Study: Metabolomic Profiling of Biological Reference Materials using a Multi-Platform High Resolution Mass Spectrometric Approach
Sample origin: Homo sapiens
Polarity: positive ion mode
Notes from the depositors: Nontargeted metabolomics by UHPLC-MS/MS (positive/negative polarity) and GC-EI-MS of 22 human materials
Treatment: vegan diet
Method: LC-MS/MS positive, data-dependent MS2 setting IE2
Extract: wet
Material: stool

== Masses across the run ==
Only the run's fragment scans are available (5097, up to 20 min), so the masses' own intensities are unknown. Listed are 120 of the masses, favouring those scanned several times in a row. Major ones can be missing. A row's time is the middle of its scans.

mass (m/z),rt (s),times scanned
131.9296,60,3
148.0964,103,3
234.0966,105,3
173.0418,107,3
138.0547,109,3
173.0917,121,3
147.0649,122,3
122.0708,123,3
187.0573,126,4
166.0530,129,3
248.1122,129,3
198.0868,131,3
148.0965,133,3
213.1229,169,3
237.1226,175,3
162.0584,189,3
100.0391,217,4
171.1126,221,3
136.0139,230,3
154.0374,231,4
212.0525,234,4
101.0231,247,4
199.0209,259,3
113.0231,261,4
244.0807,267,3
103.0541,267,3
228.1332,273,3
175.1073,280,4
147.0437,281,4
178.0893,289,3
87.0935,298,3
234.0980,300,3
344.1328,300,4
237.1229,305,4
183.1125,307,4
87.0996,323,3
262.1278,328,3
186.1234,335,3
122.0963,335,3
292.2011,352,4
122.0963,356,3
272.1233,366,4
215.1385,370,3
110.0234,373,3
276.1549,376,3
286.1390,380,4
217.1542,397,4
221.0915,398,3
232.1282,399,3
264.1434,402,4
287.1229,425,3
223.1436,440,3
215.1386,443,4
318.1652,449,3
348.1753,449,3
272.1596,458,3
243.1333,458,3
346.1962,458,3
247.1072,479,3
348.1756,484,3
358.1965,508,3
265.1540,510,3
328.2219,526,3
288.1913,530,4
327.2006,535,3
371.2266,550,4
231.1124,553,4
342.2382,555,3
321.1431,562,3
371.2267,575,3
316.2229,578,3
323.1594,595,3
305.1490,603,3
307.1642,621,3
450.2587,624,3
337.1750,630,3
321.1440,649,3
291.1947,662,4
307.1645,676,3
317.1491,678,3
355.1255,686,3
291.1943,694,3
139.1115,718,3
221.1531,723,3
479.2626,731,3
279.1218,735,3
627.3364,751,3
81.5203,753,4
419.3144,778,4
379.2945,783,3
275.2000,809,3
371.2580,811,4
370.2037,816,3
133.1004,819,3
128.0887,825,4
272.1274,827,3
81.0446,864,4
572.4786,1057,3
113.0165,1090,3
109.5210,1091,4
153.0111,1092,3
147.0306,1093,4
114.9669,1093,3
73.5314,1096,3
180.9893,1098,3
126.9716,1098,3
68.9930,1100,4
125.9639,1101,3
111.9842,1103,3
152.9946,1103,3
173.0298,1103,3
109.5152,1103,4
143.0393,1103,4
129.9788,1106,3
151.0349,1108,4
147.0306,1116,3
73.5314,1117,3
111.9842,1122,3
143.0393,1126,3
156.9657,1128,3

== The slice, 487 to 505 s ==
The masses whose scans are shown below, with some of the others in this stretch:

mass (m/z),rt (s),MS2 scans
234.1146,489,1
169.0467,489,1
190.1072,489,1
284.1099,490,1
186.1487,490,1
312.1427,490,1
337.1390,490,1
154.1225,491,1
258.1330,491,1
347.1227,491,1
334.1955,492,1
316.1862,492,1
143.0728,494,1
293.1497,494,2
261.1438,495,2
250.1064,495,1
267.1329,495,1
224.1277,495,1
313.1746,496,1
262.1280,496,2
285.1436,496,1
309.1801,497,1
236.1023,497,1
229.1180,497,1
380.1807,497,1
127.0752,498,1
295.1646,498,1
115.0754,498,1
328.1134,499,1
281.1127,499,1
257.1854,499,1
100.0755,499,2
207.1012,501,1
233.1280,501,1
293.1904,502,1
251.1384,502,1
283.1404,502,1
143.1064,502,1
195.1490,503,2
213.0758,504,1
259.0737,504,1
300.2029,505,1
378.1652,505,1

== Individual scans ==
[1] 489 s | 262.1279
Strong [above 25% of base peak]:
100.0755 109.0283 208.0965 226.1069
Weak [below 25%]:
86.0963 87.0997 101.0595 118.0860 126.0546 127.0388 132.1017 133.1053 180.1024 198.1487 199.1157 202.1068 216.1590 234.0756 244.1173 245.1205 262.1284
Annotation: Ion C11H20NO6+, likely [M+H]+ of C11H19NO6; structure open.
Ranked candidates for C11H19NO6 [M+H]+:
CC(O)(CC(=O)O)CC(=O)NCCCCC(=O)O (in silico) (0.14)
not listed (0.86)

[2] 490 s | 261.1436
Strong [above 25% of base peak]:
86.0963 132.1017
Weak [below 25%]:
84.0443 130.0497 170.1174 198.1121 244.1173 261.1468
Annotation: Level 2: gamma-Glutamylleucine | C11H20N2O5 | [M+H]+ | OC(=O)C(N)CCC(O)=NC(CC(C)C)C(=O)O Stereochemistry is not determined.

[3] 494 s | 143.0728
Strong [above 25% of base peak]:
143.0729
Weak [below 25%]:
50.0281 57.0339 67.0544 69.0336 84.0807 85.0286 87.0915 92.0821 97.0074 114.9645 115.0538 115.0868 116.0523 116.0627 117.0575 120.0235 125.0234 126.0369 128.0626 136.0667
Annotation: Small ions: 115.0538 C9H7+. Formula: undetermined. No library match.

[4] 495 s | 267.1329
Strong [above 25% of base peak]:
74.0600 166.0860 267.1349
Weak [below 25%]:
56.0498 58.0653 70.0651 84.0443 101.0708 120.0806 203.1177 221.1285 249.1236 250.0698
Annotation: Diagnostic: 120.0806 phenylalanine immonium. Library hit: H-Thr-Phe-OH; C13H18N2O4; [M+H]+; CC(O)C(N)C(=O)NC(Cc1ccccc1)C(=O)O.

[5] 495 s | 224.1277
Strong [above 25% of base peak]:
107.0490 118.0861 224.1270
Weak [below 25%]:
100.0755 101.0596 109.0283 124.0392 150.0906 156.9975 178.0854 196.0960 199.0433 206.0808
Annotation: The ion is C12H18NO3+.

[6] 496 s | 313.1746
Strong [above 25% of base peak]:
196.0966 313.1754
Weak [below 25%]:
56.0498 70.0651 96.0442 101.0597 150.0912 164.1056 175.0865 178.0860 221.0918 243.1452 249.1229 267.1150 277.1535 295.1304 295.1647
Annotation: Formula only (level 4): C15H24N2O5, [M+H]+.

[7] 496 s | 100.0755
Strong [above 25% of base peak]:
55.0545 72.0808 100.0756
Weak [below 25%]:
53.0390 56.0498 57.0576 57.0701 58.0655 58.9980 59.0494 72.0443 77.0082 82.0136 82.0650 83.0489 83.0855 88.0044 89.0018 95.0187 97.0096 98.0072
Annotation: The ion is C5H10NO+.
Ranked candidates for C5H9NO [M+H]+:
butan-2-one cyanohydrin, CCC(C)(O)C#N (0.18)
not listed (0.82)

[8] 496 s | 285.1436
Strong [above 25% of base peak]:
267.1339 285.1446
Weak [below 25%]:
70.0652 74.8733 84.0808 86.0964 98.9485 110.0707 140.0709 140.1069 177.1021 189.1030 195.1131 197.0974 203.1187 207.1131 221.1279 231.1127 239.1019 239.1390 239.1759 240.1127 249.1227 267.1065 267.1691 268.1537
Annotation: Ion C13H21N2O5+, likely [M+H]+ of C13H20N2O5; structure open.

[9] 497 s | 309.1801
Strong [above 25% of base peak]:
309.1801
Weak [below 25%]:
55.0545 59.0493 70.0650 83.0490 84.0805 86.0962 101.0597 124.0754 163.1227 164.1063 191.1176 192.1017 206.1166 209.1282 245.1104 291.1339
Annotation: The ion is C16H25N2O4+.

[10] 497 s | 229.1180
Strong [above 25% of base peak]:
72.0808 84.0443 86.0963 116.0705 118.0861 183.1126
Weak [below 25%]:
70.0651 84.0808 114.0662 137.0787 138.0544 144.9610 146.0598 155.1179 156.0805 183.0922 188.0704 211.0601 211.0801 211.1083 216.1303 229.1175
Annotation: Ion C10H17N2O4+, likely [M+H]+ of C10H16N2O4; structure open. Class: Carboxylic acids and derivatives.
Ranked candidates for C10H16N2O4 [M+H]+:
Pyroglutamylvaline, CC(C)C(NC(=O)C1CCC(=O)N1)C(=O)O (0.23)
Hydroxyprolyl-Proline, O=C(O)C1CCCN1C(=O)C1CC(O)CN1 (0.03)
CC(C)C(N)C(=O)N1C(=O)CCC1C(=O)O (0.03)
not listed (0.71)

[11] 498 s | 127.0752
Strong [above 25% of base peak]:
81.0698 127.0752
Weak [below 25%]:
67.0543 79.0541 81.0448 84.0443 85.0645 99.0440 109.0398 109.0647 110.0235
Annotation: Assigned ions: 109.0647 C7H9O+, 81.0698 C6H9+. The ion is C7H11O2+.

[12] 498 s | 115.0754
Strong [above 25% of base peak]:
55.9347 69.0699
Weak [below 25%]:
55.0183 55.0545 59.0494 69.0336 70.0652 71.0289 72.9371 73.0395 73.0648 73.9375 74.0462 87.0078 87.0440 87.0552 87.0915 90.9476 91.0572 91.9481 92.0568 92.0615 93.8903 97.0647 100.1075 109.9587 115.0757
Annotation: Assigned product ions: 97.0647 C6H9O+, 87.0440 C4H7O2+, 73.0648 C4H9O+, 69.0699 C5H9+, 69.0336 C4H5O+, 59.0494 C3H7O+. Ion C6H11O2+, likely [M+H]+ of C6H10O2; structure open. Class: Lactones.
Ranked candidates for C6H10O2 [M+H]+:
Caprolactone, O=C1CCCCCO1 (0.26)
not listed (0.74)

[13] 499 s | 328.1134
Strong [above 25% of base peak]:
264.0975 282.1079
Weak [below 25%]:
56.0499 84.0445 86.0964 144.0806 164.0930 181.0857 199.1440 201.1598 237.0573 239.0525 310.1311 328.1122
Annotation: Ion C13H18N3O7+; neutral C13H17N3O7, RDBE 7; structure open.

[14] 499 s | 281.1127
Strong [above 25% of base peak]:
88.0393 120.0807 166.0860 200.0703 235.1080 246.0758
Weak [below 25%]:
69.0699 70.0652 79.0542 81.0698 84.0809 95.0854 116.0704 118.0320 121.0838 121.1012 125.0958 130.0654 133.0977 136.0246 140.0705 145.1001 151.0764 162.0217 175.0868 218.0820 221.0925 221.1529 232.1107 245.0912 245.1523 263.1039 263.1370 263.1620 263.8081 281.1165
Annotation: Fragment formulas: 166.0860 C9H12NO2+, 120.0807 C8H10N+. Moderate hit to Asp-Phe, NC(CC(=O)O)C(O)=NC(Cc1ccccc1)C(=O)O; C13H16N2O5 as [M+H]+. The formula is firmer than the structure. Compound class: Carboxylic acids and derivatives.

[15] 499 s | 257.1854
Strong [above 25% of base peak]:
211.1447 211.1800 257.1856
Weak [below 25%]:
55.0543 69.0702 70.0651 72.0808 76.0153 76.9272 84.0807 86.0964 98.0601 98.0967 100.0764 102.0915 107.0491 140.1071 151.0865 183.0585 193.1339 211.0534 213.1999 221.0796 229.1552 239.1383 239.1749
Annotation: Assigned product ions: 239.1749 C13H23N2O2+, 211.1800 C12H23N2O+, 211.1447 C11H19N2O2+, 107.0491 C7H7O+. The ion is C13H25N2O3+.

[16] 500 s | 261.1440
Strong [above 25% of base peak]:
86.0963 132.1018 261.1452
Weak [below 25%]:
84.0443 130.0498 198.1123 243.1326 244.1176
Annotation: Losses: H3N (ammonia) to 244.1176. Characteristic ions: 86.0963 leucine/isoleucine immonium. Neutral formula C11H20N2O5 ([M+H]+); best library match gamma-Glutamylleucine, SMILES CC(C)CC(N=C(O)CCC(N)C(=O)O)C(=O)O. No standard was run, so an isomer is possible. Belongs to Carboxylic acids and derivatives.

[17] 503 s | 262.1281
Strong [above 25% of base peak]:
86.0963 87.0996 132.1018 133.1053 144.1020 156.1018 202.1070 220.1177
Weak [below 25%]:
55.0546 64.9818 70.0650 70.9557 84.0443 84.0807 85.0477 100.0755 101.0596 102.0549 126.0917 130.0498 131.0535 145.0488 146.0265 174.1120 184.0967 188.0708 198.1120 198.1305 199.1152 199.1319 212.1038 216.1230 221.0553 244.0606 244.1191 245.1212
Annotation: Fragment formulas: 220.1177 C9H18NO5+, 202.1070 C9H16NO4+, 156.1018 C8H14NO2+, 144.1020 C7H14NO2+, 132.1018 C6H14NO2+, 86.0963 C5H12N+. Ion C11H20NO6+, likely [M+H]+ of C11H19NO6; structure open. Class: Carboxylic acids and derivatives.
Ranked candidates for C11H19NO6 [M+H]+:
CC(=O)OC(C)C(NC(C(=O)O)C(C)C)C(=O)O (0.07)
Leucinopine, CC(C)CC(NC(CCC(=O)O)C(=O)O)C(=O)O (0.03)
not listed (0.90)

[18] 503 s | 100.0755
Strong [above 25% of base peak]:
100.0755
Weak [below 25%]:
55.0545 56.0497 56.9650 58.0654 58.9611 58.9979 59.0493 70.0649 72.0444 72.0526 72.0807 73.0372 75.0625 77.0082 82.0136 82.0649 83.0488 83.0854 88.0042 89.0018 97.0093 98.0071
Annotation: The ion is C5H10NO+.

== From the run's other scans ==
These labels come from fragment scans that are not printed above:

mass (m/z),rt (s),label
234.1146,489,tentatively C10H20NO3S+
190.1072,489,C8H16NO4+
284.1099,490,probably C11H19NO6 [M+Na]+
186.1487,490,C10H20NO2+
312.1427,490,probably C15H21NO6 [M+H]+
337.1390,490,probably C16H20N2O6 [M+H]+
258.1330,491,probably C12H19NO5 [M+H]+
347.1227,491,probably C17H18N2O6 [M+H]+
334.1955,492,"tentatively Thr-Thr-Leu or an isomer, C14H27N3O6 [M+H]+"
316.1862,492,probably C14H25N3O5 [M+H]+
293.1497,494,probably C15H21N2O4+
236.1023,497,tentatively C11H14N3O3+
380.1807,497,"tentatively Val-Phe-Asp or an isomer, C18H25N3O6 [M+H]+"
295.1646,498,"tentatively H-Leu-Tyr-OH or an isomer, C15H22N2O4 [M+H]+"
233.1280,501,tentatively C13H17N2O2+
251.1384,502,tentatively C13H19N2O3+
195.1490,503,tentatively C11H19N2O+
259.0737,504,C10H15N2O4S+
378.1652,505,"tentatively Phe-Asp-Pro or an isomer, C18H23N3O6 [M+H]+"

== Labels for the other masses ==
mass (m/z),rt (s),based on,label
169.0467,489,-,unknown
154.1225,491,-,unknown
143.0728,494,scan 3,unknown
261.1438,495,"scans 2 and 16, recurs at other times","putatively gamma-Glutamylleucine or an isomer, C11H20N2O5 [M+H]+ (perhaps background, or a peak's tail)"
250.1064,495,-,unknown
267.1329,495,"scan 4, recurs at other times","putatively H-Thr-Phe-OH, C13H18N2O4 [M+H]+ (perhaps background, or a peak's tail)"
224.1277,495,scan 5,C12H18NO3+
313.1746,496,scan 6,probably C15H24N2O5 [M+H]+
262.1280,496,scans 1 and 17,probably C11H19NO6 [M+H]+
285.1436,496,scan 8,probably C13H20N2O5 [M+H]+
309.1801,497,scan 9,C16H25N2O4+
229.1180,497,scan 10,probably C10H16N2O4 [M+H]+
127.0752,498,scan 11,C7H11O2+
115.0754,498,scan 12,probably C6H10O2 [M+H]+
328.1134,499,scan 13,C13H18N3O7+
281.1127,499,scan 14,"tentatively Asp-Phe or an isomer, C13H16N2O5 [M+H]+"
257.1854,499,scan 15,C13H25N2O3+
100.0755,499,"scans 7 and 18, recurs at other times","C5H10NO+ (perhaps background, or a peak's tail)"
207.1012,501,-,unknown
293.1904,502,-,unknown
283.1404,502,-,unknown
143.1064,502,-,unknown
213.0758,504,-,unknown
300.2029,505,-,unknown